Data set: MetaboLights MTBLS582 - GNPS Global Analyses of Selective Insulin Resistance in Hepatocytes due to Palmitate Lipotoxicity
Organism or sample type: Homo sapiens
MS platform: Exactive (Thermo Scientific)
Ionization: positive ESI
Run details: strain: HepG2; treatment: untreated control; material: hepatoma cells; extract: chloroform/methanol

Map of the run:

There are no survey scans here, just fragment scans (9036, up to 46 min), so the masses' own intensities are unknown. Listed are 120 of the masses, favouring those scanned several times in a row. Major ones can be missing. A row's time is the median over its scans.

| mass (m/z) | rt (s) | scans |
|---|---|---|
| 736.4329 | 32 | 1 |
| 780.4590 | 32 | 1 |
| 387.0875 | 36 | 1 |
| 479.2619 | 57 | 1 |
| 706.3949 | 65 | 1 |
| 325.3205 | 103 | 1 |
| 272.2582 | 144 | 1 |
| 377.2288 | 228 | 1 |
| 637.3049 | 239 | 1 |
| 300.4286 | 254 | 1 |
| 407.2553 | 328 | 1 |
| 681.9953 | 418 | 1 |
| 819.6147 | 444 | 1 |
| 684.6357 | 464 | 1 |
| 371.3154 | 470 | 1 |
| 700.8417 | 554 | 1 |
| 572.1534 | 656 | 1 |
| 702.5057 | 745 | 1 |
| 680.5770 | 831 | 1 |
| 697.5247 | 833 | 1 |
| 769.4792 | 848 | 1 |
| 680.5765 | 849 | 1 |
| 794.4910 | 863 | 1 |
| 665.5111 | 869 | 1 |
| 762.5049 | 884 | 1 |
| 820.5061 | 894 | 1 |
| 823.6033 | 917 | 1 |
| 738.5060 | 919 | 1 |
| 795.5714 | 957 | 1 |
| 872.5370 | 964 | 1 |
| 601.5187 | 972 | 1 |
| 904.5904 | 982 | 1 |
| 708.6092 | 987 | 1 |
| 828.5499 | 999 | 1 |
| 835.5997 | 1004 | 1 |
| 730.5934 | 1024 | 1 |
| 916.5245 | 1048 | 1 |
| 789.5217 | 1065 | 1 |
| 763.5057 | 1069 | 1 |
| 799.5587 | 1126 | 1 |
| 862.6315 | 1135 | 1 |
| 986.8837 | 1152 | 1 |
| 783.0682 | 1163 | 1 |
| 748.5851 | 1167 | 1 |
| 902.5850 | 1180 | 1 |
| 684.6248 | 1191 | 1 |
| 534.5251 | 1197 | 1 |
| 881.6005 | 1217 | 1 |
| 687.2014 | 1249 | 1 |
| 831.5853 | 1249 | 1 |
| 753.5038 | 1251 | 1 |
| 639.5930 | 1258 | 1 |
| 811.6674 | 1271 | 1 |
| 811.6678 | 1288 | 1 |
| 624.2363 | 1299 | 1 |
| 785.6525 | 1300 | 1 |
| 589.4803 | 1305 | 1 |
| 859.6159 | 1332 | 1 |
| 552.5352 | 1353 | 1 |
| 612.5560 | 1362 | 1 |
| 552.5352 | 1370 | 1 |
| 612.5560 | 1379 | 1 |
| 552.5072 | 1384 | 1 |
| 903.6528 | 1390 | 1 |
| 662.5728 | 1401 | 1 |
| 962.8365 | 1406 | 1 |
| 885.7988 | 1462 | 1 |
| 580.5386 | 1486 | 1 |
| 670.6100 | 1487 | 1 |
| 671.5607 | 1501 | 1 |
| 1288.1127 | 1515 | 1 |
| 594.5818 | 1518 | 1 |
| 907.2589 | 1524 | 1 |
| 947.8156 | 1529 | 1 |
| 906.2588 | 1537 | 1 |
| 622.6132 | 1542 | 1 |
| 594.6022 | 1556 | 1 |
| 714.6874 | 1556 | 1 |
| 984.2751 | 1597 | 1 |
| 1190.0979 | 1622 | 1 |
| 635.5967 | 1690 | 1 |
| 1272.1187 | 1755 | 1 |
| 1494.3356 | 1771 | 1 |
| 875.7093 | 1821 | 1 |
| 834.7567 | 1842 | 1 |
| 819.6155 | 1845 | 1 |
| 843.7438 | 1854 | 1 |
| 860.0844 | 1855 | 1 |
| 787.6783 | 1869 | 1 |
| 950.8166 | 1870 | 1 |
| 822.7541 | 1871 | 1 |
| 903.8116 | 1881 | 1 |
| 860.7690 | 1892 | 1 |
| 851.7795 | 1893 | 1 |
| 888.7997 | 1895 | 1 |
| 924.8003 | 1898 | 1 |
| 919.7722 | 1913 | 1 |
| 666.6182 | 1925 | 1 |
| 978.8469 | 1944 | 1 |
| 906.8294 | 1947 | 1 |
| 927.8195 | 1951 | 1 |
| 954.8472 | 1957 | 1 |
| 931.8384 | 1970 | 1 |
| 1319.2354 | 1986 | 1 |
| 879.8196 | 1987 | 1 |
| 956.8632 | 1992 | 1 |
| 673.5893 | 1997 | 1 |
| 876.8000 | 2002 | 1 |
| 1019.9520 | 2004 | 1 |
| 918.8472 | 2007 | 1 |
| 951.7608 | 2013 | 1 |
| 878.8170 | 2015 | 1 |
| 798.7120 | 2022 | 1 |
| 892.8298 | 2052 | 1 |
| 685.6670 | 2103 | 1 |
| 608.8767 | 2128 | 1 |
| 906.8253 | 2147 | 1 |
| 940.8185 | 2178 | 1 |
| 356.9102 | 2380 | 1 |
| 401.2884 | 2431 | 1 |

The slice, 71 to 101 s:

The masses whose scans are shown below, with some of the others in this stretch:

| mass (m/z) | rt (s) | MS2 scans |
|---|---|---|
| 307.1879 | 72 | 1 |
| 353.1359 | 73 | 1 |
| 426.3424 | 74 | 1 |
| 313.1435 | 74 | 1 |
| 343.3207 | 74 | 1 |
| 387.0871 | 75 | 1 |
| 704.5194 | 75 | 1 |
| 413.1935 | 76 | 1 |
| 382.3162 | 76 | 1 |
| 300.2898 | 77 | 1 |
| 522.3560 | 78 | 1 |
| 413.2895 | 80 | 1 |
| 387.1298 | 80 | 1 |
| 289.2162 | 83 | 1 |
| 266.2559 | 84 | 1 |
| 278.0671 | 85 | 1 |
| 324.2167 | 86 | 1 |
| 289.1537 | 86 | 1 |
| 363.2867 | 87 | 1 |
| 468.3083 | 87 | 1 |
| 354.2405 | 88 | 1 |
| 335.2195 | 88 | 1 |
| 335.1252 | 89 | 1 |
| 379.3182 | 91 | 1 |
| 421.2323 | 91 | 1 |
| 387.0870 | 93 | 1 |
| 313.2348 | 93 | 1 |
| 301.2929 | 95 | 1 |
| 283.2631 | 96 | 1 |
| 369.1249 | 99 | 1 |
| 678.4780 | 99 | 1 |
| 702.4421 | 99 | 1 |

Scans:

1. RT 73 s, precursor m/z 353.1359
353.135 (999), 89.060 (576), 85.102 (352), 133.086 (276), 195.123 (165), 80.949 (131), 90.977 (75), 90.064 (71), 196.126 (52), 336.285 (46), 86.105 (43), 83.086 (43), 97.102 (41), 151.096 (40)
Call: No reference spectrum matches. No confident formula. Small ions: 89.060 C4H9O2+, 85.102 C6H13+, 83.086 C6H11+.

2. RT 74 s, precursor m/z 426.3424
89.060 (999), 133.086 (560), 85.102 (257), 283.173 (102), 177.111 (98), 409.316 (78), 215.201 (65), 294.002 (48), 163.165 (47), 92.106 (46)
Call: Tentatively CCCCCCCCCOCCOCCOCCOCCOCCOCCO (C21H44O7, [M+NH4]+). Confidence 0.65. Class: Organooxygen compounds.
Peak assignments:
- 85.102: C6H13+
- 89.060: C4H9O2+
- 133.086: C6H13O3+
- 215.201: C13H27O2+
- 409.316: C21H45O7+
Candidates for C21H44O7 [M+NH4]+, with the chance of each:
- CCCCCCCCCOCCOCCOCCOCCOCCOCCO: 65%
- none of these: 35%

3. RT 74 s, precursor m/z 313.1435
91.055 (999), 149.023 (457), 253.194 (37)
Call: [M+H]+ of C19H20O4: Benzyl butyl phthalate, CCCCOC(=O)c1ccccc1C(=O)OCc1ccccc1, or an isomer much like it. Confidence 0.94. Class: Benzene and substituted derivatives.
Peak assignments:
- 91.055: C7H7+
- 149.023: C8H5O3+

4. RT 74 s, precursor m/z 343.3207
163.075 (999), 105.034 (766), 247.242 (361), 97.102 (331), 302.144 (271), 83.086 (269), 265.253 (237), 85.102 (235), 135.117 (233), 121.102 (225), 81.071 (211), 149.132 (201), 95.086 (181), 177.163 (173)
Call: Ion C21H43O3+, likely [M+H]+ of C21H42O3; structure open.

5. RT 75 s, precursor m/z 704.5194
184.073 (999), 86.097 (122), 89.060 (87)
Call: Lipid: PC 30:1 (C38H74NO8P, [M+H]+).
Peak assignments:
- 86.097: C5H12N+
- 184.073: C5H15NO4P+

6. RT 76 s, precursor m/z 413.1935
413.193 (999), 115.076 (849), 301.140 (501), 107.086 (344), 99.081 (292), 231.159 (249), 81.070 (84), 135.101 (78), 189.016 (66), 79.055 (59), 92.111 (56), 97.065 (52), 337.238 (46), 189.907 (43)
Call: Best ion formula, uncertain: C22H30NaO6+. This ion alone may not settle the call. Confidence 0.68.
Peak assignments:
- 79.055: C6H7+
- 81.070: C6H9+
- 97.065: C6H9O+
- 99.081: C6H11O+
- 107.086: C8H11+
- 115.076: C6H11O2+
- 135.101: C6H15O3+
- 189.016: C8H6NaO4+
- 413.193: C22H30NaO6+ (precursor)

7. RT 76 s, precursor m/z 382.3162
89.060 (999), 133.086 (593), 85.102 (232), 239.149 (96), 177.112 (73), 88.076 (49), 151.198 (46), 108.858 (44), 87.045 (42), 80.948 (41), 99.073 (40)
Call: Ion C19H44NO6+, likely [M+NH4]+ of C19H40O6; structure open. Confidence 0.96. Class: Organooxygen compounds.
Peak assignments:
- 85.102: C6H13+
- 87.045: C4H7O2+
- 89.060: C4H9O2+
- 133.086: C6H13O3+
- 177.112: C8H17O4+

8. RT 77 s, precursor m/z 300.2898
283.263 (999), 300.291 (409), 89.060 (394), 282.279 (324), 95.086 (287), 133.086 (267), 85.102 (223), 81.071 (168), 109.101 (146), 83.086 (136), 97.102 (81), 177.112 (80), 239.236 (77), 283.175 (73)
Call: Composition C18H38NO2+; not identified further.

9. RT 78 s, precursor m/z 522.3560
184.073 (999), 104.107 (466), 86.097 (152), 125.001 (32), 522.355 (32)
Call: [M+H]+ of LPC 18:1, C26H52NO7P (rule-based lipid annotation).
Peak assignments:
- 86.097: C5H12N+
- 104.107: C5H14NO+
- 184.073: C5H15NO4P+
- 522.355: C26H53NO7P+ (precursor)

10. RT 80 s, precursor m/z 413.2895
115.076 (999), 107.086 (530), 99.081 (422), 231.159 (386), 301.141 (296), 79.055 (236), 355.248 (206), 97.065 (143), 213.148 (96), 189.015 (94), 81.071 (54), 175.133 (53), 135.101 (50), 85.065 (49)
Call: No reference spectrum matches. Candidate ion formulas, none certain: C23H41O6+, score 0.75. Top candidate: [M+H]+ of C23H40O6. Under C23H41O6+: peaks explained: 213.148 C12H21O3+, 175.133 C9H19O3+, 135.101 C6H15O3+, 115.076 C6H11O2+, 107.086 C8H11+, 99.081 C6H11O+, 97.065 C6H9O+, 85.065 C5H9O+, 81.071 C6H9+, 79.055 C6H7+.

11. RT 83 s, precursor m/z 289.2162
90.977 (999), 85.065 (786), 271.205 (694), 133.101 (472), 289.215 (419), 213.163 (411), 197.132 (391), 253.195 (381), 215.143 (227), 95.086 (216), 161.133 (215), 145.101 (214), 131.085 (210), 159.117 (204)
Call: Composition C19H29O2+; not identified further. Confidence 1.00.
Peak assignments:
- 85.065: C5H9O+
- 95.086: C7H11+
- 131.085: C10H11+
- 133.101: C10H13+
- 145.101: C11H13+
- 159.117: C12H15+
- 161.133: C12H17+
- 289.215: C19H29O2+ (precursor)
Candidates, with the chance of each:
- Dehydroepiandrosterone, CC12CCC3C(CC=C4CC(O)CCC43C)C1CCC2=O as [M+H]+: 11%
- CC12CC(O)C3C(CCC4CC(O)CCC43C)C1CCC2=O as [M+H-H2O]+: 8%
- CC12CCC3C(CCC4C5OC5CCC34C)C1CCC2=O as [M+H]+: 5%
- CC12CCC3C(CCC45OC4CCCC35C)C1CCC2=O as [M+H]+: 5%
- 6,17-Dihydroxyandrostan-3-one #, CC12CCC3C(CC(O)C4CC(=O)CCC43C)C1CCC2O as [M+H-H2O]+: 3%
- none of these: 68%

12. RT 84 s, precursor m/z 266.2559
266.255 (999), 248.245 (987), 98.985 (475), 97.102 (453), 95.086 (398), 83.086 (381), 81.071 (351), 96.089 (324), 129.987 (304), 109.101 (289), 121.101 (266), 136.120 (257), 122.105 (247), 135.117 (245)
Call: Composition C18H33O+; not identified further. What was isolated is the M+1 isotope of that ion.

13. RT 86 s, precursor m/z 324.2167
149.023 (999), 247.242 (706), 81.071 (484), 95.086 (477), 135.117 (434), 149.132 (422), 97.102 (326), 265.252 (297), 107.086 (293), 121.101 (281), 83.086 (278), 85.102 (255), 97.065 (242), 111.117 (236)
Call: Ion C18H30NO4+, likely [M+NH4]+ of C18H26O4; structure open. Confidence 0.94. Class: Benzene and substituted derivatives.
Peak assignments:
- 81.071: C6H9+
- 83.086: C6H11+
- 85.102: C6H13+
- 95.086: C7H11+
- 97.065: C6H9O+
- 97.102: C7H13+
- 107.086: C8H11+
- 111.117: C8H15+
- 121.101: C9H13+
- 135.117: C10H15+
- 149.023: C8H5O3+
- 149.132: C11H17+
Candidates for C18H26O4 [M+NH4]+, with the chance of each:
- 1-O-butyl 2-O-hexyl benzene-1,2-dicarboxylate, CCCCCCOC(=O)c1ccccc1C(=O)OCCCC: 11%
- none of these: 89%

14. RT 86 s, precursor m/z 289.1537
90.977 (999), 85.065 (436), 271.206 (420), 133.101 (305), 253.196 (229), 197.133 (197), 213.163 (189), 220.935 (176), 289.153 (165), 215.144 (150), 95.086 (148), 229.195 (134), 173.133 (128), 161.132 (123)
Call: Best ion formula, uncertain: C12H27NaO4P+. This spectrum alone may not be enough to confirm it. Some main peaks are unassigned, so the spectrum may be mixed.

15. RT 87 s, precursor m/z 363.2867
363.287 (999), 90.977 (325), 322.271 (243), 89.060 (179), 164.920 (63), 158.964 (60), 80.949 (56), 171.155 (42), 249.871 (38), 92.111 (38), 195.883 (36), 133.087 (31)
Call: Composition C21H40NaO3+; not identified further. This ion alone may not settle the call.

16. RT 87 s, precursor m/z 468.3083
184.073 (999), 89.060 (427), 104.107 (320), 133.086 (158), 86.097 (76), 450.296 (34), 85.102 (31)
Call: LPC 14:0, C22H46NO7P, [M+H]+; lysophosphatidylcholine by its class-specific fragments.
Peak assignments:
- 86.097: C5H12N+
- 89.060: C4H9O2+
- 104.107: C5H14NO+
- 133.086: C6H13O3+
- 184.073: C5H15NO4P+

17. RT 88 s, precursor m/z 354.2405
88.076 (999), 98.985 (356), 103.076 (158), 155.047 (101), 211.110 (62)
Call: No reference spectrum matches. Candidate ion formulas, none certain: C16H37NO5P+, score 0.75. Under C16H37NO5P+: peaks explained: 211.110 C8H20O4P+, 155.047 C4H12O4P+, 103.076 C5H11O2+, 98.985 H4O4P+, 88.076 C4H10NO+.

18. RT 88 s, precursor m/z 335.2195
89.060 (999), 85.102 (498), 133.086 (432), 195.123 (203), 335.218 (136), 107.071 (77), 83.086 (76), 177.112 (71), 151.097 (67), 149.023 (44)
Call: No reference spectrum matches. No confident formula. Small ions: 107.071 C4H11O3+, 89.060 C4H9O2+, 85.102 C6H13+, 83.086 C6H11+.

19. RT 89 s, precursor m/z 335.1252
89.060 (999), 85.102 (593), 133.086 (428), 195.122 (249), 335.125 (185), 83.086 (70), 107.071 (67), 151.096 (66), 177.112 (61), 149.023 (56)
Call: Ion C19H20NaO4+, likely [M+Na]+ of C19H20O4; structure open. This ion alone may not settle the call. Confidence 0.78.
Peak assignments:
- 83.086: C6H11+
- 85.102: C6H13+
- 107.071: C4H11O3+
- 149.023: C8H5O3+
- 335.125: C19H20NaO4+ (precursor)

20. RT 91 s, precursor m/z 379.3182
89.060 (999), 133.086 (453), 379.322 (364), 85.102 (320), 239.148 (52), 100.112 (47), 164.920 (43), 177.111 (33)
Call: Best ion formula, uncertain: C22H44NaO3+. Confidence 0.59.
Peak assignments:
- 85.102: C6H13+
- 379.322: C22H44NaO3+ (precursor)

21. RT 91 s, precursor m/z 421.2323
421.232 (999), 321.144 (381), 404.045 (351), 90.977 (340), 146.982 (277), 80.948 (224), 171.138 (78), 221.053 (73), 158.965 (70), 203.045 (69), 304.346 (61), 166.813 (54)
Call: Composition C18H39NaO7P+; not identified further.

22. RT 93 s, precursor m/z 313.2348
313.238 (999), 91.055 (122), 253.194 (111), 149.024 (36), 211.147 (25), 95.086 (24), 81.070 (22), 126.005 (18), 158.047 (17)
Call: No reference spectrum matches. No confident formula. Small ions: 95.086 C7H11+, 91.055 C7H7+, 81.070 C6H9+.

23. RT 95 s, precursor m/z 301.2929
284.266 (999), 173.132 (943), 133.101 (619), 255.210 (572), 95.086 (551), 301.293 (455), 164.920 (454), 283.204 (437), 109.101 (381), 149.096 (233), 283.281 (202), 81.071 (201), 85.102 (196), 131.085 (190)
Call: Best ion formula, uncertain: C18H38NO2+. What was isolated is the M+1 isotope of that ion.

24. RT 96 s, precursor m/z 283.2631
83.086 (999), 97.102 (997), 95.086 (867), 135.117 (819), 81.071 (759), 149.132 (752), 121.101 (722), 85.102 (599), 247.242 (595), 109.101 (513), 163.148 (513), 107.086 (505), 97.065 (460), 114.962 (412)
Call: Composition C18H35O2+; not identified further. Confidence 1.00.
Peak assignments:
- 81.071: C6H9+
- 83.086: C6H11+
- 85.102: C6H13+
- 95.086: C7H11+
- 97.065: C6H9O+
- 97.102: C7H13+
- 107.086: C8H11+
- 109.101: C8H13+
- 121.101: C9H13+
- 135.117: C10H15+
- 149.132: C11H17+

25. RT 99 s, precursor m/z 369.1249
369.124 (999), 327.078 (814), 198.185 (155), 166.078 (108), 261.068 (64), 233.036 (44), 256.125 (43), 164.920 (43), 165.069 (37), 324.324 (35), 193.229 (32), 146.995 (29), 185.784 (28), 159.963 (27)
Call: Composition C21H22O4P+; not identified further. This scan alone may not settle the call.

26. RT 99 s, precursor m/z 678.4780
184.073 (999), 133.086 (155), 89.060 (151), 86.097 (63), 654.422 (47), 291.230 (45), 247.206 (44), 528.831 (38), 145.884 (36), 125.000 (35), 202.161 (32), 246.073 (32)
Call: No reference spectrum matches. No confident formula. Small ions: 89.060 C4H9O2+, 86.097 C5H12N+.

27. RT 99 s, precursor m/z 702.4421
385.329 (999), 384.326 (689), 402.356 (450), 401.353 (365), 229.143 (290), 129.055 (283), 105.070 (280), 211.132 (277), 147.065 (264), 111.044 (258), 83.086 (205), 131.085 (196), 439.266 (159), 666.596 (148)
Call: Best ion formula, uncertain: C36H64NO12+. This scan alone may not settle the call.

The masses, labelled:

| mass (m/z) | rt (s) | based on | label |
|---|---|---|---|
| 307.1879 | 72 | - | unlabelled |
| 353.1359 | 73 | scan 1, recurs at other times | unlabelled (perhaps background, or a peak's tail) |
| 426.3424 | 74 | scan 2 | tentatively CCCCCCCCCOCCOCCOCCOCCOCCOCCO, C21H44O7 [M+NH4]+, usually a lab contaminant |
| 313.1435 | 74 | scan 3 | Benzyl butyl phthalate or an isomer, C19H20O4 [M+H]+, usually a lab contaminant |
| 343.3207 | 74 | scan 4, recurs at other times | probably C21H42O3 [M+H]+ (perhaps background, or a peak's tail) |
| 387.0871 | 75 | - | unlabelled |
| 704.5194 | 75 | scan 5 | PC 30:1, C38H74NO8P [M+H]+ |
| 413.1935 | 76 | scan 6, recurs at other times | tentatively C22H30NaO6+ (perhaps background, or a peak's tail) |
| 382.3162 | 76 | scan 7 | probably C19H40O6 [M+NH4]+ |
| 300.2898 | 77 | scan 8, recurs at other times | probably C18H38NO2+ (perhaps background, or a peak's tail) |
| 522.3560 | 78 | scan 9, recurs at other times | LPC 18:1, C26H52NO7P [M+H]+ (perhaps background, or a peak's tail) |
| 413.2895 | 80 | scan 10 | unlabelled |
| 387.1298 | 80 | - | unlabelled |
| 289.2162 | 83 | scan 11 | C19H29O2+ |
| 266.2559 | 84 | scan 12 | perhaps an isotope peak of C18H33O+ |
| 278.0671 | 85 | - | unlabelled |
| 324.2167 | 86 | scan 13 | probably C18H26O4 [M+NH4]+ |
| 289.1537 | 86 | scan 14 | tentatively C12H27NaO4P+ (the spectrum may be mixed) |
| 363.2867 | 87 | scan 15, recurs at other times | probably C21H40NaO3+ (perhaps background, or a peak's tail) |
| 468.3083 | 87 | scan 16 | LPC 14:0, C22H46NO7P [M+H]+ |
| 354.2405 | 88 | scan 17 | unlabelled |
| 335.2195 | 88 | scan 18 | unlabelled |
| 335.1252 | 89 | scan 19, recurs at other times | probably C19H20O4 [M+Na]+ (perhaps background, or a peak's tail) |
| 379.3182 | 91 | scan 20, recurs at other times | tentatively C22H44NaO3+ (perhaps background, or a peak's tail) |
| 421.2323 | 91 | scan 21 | probably C18H39NaO7P+ |
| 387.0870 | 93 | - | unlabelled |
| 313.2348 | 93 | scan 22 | unlabelled |
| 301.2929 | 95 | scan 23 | perhaps an isotope peak of C18H38NO2+ |
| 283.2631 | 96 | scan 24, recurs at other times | C18H35O2+ (perhaps background, or a peak's tail) |
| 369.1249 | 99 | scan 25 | probably C21H22O4P+ |
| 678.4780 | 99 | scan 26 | unlabelled |
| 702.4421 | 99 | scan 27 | tentatively C36H64NO12+ |